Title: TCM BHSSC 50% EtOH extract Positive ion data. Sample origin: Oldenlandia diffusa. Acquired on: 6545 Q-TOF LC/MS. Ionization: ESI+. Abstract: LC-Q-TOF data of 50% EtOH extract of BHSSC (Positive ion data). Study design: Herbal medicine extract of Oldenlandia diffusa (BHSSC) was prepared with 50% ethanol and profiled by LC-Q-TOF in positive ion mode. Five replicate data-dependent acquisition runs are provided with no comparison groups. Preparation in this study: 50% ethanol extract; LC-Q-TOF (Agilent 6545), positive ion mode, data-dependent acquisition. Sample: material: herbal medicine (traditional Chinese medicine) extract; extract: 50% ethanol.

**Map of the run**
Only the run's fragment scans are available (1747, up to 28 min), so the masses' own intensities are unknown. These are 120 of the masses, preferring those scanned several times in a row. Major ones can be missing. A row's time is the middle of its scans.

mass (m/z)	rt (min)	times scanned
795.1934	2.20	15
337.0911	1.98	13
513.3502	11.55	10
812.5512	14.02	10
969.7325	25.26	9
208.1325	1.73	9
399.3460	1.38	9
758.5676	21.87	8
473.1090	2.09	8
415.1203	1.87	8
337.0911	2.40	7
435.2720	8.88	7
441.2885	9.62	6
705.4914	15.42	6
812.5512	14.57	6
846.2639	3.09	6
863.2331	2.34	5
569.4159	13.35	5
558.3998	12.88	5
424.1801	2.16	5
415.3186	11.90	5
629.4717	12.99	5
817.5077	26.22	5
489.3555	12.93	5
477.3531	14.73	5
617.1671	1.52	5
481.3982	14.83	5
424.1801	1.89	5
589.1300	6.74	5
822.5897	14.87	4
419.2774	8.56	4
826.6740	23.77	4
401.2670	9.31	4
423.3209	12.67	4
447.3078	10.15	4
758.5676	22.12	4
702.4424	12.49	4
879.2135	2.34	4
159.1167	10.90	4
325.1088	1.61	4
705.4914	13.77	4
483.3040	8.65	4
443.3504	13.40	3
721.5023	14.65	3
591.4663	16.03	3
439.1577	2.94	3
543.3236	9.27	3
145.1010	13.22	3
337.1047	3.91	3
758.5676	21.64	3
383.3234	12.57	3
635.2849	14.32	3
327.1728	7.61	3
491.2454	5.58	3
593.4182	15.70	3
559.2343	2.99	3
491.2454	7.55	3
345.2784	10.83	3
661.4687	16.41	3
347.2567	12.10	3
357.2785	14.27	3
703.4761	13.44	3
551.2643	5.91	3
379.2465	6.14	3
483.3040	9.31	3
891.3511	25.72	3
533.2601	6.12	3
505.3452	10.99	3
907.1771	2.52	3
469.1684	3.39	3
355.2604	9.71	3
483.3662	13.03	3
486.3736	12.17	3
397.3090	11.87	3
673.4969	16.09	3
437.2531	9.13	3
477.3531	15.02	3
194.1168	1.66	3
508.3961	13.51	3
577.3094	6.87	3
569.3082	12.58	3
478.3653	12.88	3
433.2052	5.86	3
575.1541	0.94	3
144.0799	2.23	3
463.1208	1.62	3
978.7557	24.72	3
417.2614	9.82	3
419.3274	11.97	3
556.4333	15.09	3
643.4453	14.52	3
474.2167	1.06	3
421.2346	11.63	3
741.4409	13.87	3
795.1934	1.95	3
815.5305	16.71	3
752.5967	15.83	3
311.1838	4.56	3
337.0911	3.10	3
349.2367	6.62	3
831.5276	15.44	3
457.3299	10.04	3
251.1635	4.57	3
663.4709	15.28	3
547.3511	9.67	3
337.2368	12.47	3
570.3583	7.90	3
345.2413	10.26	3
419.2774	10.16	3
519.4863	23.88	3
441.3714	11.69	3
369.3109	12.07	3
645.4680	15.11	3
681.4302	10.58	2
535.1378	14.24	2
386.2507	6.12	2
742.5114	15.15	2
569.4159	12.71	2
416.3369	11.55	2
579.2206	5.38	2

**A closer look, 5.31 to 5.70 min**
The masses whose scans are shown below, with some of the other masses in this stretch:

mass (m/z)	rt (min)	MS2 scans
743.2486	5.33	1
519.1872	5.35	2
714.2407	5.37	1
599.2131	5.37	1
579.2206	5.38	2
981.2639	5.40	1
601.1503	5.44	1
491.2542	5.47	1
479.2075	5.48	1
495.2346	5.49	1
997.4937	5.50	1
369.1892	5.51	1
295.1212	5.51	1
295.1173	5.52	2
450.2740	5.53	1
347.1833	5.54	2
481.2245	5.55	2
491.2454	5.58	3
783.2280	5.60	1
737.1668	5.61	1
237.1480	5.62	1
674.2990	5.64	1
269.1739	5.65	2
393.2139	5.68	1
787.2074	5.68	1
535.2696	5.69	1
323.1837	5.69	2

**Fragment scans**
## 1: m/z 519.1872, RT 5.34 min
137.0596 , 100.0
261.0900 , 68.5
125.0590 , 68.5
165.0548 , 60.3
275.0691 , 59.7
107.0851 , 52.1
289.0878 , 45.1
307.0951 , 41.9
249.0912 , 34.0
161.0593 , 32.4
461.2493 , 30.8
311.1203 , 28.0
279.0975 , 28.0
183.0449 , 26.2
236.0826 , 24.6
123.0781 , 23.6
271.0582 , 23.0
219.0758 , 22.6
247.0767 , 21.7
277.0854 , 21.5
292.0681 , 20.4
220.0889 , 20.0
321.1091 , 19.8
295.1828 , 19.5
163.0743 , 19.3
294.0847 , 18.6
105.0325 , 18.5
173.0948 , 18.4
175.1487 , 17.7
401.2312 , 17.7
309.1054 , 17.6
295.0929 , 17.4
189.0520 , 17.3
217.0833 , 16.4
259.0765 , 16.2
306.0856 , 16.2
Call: Best ion formula, uncertain: C26H31O11+. Confidence 0.81.
Peaks: 105.0325 C7H5O+ | 107.0851 C8H11+ | 125.0590 C7H9O2+ | 137.0596 C8H9O2+ | 161.0593 C10H9O2+ | 163.0743 C10H11O2+ | 165.0548 C9H9O3+ | 173.0948 C12H13O+ | 175.1487 C13H19+ | 183.0449 C12H7O2+ | 217.0833 C13H13O3+ | 249.0912 C17H13O2+ | 259.0765 C18H11O2+ | 261.0900 C18H13O2+ | 271.0582 C15H11O5+ | 275.0691 C18H11O3+ | 277.0854 C18H13O3+ | 295.0929 C18H15O4+ | 307.0951 C19H15O4+ | 321.1091 C20H17O4+

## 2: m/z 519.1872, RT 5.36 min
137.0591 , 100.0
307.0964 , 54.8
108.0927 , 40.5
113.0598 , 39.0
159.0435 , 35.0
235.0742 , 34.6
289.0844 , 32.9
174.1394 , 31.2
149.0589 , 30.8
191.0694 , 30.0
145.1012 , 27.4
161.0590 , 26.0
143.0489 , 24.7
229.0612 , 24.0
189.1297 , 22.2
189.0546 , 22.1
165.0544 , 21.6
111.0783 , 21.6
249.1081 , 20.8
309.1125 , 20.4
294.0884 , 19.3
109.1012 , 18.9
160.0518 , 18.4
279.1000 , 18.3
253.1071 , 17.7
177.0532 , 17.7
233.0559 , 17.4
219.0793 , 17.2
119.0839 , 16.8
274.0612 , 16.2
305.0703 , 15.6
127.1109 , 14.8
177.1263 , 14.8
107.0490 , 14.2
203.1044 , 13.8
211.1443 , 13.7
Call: Best ion formula, uncertain: C26H31O11+. Confidence 0.78.
Peaks: 107.0490 C7H7O+ | 109.1012 C8H13+ | 113.0598 C6H9O2+ | 119.0839 C9H11+ | 127.1109 C8H15O+ | 137.0591 C8H9O2+ | 143.0489 C10H7O+ | 145.1012 C11H13+ | 149.0589 C9H9O2+ | 159.0435 C10H7O2+ | 161.0590 C10H9O2+ | 165.0544 C9H9O3+ | 177.0532 C10H9O3+ | 177.1263 C12H17O+ | 189.0546 C11H9O3+ | 191.0694 C11H11O3+ | 203.1044 C13H15O2+ | 219.0793 C16H11O+ | 235.0742 C16H11O2+ | 253.1071 C13H17O5+ | 279.1000 C18H15O3+ | 307.0964 C19H15O4+ | 309.1125 C19H17O4+

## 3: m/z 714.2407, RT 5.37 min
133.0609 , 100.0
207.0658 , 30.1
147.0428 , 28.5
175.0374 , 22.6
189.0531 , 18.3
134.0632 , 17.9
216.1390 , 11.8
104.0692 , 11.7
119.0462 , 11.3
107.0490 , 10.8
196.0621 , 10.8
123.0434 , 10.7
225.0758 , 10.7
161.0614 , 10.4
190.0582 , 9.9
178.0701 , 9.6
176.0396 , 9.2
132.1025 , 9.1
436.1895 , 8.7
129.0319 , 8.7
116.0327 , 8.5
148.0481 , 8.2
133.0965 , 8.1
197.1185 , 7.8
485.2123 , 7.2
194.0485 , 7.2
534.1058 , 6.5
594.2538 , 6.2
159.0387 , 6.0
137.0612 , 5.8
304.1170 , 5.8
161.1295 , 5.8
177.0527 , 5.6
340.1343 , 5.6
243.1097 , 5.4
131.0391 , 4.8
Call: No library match. No formula scored well. Fragments with one fitting formula: 132.1025 C6H14NO2+, 116.0327 C4H6NO3+, 104.0692 C4H10NO2+.

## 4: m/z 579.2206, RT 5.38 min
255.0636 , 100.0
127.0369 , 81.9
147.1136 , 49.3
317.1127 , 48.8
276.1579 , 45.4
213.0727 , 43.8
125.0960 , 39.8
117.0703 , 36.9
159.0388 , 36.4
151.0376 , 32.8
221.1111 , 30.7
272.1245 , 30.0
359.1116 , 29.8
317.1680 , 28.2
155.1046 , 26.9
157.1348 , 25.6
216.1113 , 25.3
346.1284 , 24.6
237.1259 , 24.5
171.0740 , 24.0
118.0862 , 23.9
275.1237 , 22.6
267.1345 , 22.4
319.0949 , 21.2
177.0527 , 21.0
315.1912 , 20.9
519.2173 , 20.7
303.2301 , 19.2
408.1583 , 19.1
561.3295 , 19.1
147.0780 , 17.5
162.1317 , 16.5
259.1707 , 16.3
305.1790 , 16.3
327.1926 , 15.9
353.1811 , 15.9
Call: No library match. No formula scored well. Fragments with one fitting formula: 118.0862 C5H12NO2+, 117.0703 C9H9+.

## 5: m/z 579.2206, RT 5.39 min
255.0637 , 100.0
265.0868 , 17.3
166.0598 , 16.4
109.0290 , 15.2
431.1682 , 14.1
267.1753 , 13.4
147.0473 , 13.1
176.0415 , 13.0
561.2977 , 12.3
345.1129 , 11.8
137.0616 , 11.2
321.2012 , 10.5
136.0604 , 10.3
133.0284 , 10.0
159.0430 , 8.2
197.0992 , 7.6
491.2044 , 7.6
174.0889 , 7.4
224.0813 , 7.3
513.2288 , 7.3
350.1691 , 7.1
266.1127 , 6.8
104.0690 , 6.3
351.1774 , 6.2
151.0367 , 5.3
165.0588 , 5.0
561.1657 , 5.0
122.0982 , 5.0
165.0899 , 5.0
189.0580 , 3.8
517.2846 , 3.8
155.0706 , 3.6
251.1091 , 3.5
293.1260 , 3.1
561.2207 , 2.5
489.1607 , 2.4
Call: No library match. No formula scored well. Fragments with one fitting formula: 109.0290 C6H5O2+, 104.0690 C4H10NO2+.

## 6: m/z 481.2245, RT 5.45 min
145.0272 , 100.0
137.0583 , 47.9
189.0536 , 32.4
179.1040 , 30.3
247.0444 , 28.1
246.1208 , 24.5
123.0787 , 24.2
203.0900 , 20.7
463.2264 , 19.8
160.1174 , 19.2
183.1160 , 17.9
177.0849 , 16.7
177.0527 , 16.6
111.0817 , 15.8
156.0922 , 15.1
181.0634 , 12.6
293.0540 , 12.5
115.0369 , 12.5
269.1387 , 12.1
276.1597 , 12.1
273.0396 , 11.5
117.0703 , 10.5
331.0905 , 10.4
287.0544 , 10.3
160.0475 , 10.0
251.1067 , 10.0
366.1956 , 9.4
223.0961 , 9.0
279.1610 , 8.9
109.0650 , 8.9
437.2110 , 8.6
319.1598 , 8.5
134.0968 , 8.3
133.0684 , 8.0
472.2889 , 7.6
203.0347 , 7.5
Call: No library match. No formula scored well. Fragments with one fitting formula: 134.0968 C9H12N+, 117.0703 C9H9+.

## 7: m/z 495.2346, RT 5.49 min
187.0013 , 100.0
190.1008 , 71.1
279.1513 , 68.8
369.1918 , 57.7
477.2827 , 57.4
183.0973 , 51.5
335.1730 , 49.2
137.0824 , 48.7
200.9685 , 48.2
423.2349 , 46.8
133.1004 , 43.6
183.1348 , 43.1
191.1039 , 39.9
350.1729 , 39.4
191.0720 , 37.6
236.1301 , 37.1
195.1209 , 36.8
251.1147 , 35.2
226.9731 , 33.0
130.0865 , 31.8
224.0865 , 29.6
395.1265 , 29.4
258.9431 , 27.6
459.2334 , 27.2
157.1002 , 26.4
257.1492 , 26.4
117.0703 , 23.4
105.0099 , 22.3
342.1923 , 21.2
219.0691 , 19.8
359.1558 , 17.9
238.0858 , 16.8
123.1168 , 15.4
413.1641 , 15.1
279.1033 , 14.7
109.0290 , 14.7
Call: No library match. No formula scored well. Fragments with one fitting formula: 123.1168 C9H15+, 117.0703 C9H9+, 109.0290 C6H5O2+.

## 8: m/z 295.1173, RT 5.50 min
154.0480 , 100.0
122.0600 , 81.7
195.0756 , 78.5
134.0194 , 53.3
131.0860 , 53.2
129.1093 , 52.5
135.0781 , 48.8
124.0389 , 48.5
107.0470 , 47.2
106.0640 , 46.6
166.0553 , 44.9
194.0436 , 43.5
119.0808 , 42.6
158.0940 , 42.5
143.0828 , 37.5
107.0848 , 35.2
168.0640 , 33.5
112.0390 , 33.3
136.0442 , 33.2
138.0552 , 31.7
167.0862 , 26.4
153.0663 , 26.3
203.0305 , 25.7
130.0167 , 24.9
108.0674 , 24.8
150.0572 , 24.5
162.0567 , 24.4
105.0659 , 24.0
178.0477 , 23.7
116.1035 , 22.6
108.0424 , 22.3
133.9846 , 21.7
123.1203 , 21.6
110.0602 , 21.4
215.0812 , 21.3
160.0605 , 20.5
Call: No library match. No formula scored well. Fragments with one fitting formula: 131.0860 C10H11+, 112.0390 C5H6NO2+.

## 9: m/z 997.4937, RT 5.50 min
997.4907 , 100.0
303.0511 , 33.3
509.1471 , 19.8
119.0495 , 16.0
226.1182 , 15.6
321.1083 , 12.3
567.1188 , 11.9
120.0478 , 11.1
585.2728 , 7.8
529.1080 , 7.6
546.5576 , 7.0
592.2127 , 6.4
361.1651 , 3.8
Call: Best ion formula, uncertain: C48H78NaO20+. Another ion of the same compound would help confirm this. Confidence 0.79.
Peaks: 119.0495 C8H7O+ | 303.0511 C15H11O7+ | 361.1651 C20H25O6+ | 997.4907 C48H78NaO20+ (precursor)

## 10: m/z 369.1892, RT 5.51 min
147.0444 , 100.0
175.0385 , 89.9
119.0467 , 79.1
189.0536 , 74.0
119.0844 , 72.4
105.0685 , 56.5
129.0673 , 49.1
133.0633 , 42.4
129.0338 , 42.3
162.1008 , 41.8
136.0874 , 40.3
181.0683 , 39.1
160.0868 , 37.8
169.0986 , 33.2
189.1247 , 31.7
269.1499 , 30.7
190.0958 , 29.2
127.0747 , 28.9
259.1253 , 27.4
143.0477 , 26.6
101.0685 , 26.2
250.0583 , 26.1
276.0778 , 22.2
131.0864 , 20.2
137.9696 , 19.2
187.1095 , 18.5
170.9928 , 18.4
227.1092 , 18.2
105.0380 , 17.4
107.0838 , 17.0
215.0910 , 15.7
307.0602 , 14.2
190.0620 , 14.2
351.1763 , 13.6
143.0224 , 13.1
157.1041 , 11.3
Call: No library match. Candidate ion formulas, none certain: C17H30NaO7+, score 0.18. Losses from the precursor: H2O to 351.1763, C6H12O6 to 189.1247.

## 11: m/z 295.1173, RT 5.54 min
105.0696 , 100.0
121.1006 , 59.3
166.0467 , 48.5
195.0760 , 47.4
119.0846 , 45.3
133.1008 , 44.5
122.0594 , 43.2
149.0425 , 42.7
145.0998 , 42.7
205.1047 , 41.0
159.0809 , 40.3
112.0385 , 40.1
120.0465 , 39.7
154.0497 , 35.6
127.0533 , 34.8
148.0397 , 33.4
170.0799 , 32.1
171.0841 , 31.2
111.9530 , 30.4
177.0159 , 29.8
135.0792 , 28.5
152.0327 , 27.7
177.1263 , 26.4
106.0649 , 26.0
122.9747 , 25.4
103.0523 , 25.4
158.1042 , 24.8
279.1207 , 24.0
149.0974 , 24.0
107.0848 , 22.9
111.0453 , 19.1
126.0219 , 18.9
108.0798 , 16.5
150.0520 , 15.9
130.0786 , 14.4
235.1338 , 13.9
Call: Best ion formula, uncertain: C15H19O6+.

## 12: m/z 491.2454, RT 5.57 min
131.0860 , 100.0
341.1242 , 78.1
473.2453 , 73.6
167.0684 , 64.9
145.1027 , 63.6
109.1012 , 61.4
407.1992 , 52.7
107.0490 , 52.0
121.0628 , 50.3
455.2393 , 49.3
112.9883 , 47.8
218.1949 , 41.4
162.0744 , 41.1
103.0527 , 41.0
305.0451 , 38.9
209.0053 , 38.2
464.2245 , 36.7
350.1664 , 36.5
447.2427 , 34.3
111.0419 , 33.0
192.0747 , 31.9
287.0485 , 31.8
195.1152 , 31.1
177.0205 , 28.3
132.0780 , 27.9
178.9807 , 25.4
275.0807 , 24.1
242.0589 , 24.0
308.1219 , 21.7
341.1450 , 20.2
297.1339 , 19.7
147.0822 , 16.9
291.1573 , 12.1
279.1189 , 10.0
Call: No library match. No formula scored well. Fragments with one fitting formula: 131.0860 C10H11+, 109.1012 C8H13+.

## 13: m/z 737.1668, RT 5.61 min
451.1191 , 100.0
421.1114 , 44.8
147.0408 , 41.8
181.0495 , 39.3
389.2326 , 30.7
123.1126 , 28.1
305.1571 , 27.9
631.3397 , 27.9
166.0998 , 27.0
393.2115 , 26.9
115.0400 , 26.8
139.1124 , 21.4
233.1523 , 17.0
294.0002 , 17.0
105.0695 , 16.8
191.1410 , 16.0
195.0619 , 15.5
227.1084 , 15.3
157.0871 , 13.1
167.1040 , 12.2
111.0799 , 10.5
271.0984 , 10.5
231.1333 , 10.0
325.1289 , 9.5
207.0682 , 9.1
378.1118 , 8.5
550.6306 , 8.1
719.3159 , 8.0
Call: Ion C34H34NaO17+, likely [M+Na]+ of C34H34O17; structure open. Another ion of the same compound would help confirm this. Confidence 0.71.
Peaks: 105.0695 C8H9+ | 111.0799 C7H11O+ | 115.0400 C5H7O3+ | 139.1124 C9H15O+ | 147.0408 C7H8NaO2+ | 181.0495 C9H9O4+ | 195.0619 C8H12NaO4+ | 231.1333 C13H20NaO2+ | 325.1289 C16H21O7+

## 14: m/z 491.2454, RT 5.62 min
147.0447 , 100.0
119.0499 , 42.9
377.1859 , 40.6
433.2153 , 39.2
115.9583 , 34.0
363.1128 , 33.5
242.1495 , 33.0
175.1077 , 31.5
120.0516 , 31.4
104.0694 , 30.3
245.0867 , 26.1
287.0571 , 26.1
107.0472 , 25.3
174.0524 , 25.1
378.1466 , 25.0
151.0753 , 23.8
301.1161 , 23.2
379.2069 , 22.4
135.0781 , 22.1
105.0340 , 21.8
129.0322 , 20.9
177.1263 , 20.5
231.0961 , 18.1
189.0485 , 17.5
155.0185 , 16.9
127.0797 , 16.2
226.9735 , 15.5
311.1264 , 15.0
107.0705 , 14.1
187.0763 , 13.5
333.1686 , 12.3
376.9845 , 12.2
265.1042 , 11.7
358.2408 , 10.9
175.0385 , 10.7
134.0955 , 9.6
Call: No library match. No formula scored well. Fragments with one fitting formula: 104.0694 C4H10NO2+.

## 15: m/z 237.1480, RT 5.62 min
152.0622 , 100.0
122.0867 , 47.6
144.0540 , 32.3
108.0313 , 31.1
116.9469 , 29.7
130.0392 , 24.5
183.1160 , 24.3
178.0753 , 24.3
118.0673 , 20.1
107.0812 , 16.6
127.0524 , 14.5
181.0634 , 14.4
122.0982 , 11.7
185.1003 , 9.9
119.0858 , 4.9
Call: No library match. No formula scored well. Losses from the precursor: 3 H2O to 183.1160, C3H9N to 178.0753.

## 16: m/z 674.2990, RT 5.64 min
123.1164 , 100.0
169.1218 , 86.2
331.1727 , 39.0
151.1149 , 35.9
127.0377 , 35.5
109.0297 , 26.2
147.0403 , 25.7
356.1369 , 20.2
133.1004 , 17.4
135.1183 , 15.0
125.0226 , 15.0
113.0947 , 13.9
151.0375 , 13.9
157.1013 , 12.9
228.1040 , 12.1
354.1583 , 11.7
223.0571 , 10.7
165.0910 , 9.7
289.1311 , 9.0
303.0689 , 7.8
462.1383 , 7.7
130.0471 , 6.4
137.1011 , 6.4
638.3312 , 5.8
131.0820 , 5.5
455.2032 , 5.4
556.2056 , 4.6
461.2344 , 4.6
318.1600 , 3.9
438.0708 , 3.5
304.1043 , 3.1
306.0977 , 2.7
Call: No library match. No formula scored well. Fragments with one fitting formula: 157.1013 C12H13+, 123.1164 C9H15+.

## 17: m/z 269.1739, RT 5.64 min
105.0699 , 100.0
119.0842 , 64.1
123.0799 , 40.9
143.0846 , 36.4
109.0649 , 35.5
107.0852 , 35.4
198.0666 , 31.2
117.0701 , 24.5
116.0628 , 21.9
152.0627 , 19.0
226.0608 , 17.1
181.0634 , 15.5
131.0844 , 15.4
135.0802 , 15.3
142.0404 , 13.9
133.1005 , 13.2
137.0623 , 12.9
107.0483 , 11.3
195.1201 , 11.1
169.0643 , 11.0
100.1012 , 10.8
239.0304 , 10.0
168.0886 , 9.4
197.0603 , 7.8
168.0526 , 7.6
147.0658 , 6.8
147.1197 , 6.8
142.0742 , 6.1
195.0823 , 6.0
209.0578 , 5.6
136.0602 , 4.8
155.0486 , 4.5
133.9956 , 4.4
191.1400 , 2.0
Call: Ion C15H25O4+, likely [M+H]+ of C15H24O4; structure open. Confidence 0.83.
Peaks: 105.0699 C8H9+ | 107.0483 C7H7O+ | 107.0852 C8H11+ | 109.0649 C7H9O+ | 117.0701 C9H9+ | 119.0842 C9H11+ | 123.0799 C8H11O+ | 131.0844 C10H11+ | 135.0802 C9H11O+ | 143.0846 C11H11+ | 147.0658 C6H11O4+

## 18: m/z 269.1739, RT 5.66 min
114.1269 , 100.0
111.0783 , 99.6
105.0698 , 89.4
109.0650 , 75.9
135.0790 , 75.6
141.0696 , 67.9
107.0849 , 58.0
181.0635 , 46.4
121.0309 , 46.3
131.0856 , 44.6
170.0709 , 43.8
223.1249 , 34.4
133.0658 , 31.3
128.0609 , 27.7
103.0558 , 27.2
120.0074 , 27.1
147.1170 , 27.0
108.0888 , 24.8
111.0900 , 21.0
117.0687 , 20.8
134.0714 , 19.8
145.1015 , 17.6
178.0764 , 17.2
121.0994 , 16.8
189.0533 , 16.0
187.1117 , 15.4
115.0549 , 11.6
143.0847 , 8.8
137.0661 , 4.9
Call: Ion C15H25O4+, likely [M+H]+ of C15H24O4; structure open. Confidence 0.72.
Peaks: 105.0698 C8H9+ | 107.0849 C8H11+ | 109.0650 C7H9O+ | 115.0549 C9H7+ | 117.0687 C9H9+ | 131.0856 C10H11+ | 135.0790 C9H11O+ | 141.0696 C11H9+ | 143.0847 C11H11+ | 145.1015 C11H13+ | 147.1170 C11H15+ | 187.1117 C13H15O+

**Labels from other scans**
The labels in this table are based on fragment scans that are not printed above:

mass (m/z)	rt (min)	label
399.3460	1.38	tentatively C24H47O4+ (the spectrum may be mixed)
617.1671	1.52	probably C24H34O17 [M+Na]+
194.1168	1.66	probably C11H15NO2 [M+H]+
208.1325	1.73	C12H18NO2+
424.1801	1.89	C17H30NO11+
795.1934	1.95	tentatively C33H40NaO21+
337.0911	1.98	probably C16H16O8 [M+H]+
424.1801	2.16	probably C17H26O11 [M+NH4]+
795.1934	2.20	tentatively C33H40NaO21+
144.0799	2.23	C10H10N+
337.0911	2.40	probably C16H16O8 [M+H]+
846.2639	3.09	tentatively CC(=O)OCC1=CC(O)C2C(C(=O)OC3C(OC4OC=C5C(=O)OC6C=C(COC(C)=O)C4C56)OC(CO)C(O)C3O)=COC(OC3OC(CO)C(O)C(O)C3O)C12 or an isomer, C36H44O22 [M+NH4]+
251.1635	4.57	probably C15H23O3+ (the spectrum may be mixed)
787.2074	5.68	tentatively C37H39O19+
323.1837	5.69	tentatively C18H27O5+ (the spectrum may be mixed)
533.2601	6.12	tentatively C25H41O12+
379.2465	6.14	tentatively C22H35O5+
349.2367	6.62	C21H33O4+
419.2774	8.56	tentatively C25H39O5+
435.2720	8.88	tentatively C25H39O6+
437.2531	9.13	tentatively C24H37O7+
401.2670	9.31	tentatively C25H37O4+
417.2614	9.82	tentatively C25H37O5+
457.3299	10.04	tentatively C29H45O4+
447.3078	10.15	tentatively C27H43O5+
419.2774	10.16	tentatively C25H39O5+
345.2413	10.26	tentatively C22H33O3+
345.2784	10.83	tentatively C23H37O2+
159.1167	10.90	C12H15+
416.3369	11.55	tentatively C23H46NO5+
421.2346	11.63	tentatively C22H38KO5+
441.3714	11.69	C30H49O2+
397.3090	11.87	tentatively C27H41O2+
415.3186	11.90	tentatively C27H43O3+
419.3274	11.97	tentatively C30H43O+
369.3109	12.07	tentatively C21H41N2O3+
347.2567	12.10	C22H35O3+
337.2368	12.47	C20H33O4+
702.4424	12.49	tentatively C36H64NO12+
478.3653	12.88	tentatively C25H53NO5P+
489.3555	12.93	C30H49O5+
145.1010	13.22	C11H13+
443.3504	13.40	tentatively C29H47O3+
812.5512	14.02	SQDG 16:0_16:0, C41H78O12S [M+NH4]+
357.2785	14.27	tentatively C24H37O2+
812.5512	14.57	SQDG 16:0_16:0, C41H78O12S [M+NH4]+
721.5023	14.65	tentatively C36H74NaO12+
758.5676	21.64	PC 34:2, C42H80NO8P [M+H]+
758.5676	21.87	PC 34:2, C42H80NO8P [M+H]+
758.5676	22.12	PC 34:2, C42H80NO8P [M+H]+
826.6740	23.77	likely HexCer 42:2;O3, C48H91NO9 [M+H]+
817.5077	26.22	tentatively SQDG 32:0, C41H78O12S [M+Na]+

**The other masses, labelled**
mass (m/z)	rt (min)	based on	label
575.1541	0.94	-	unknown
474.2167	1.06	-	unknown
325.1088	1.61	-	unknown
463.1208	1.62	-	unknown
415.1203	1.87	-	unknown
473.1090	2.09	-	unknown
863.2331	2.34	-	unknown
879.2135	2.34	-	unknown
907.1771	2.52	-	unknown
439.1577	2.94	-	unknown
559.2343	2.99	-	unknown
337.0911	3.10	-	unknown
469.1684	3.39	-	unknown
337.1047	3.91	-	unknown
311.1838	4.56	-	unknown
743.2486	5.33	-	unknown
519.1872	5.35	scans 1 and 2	tentatively C26H31O11+
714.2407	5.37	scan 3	unknown
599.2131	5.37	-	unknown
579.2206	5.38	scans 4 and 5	unknown
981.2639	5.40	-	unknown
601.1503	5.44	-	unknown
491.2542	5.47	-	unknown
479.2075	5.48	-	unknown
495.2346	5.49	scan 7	unknown
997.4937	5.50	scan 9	tentatively C48H78NaO20+
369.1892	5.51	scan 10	unknown
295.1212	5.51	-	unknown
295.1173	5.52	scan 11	tentatively C15H19O6+
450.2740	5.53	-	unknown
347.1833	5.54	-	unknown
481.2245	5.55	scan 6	unknown
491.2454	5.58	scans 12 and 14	unknown
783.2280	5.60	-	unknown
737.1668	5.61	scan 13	probably C34H34O17 [M+Na]+
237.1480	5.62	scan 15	unknown
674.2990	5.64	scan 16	unknown
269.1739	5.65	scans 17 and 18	probably C15H24O4 [M+H]+
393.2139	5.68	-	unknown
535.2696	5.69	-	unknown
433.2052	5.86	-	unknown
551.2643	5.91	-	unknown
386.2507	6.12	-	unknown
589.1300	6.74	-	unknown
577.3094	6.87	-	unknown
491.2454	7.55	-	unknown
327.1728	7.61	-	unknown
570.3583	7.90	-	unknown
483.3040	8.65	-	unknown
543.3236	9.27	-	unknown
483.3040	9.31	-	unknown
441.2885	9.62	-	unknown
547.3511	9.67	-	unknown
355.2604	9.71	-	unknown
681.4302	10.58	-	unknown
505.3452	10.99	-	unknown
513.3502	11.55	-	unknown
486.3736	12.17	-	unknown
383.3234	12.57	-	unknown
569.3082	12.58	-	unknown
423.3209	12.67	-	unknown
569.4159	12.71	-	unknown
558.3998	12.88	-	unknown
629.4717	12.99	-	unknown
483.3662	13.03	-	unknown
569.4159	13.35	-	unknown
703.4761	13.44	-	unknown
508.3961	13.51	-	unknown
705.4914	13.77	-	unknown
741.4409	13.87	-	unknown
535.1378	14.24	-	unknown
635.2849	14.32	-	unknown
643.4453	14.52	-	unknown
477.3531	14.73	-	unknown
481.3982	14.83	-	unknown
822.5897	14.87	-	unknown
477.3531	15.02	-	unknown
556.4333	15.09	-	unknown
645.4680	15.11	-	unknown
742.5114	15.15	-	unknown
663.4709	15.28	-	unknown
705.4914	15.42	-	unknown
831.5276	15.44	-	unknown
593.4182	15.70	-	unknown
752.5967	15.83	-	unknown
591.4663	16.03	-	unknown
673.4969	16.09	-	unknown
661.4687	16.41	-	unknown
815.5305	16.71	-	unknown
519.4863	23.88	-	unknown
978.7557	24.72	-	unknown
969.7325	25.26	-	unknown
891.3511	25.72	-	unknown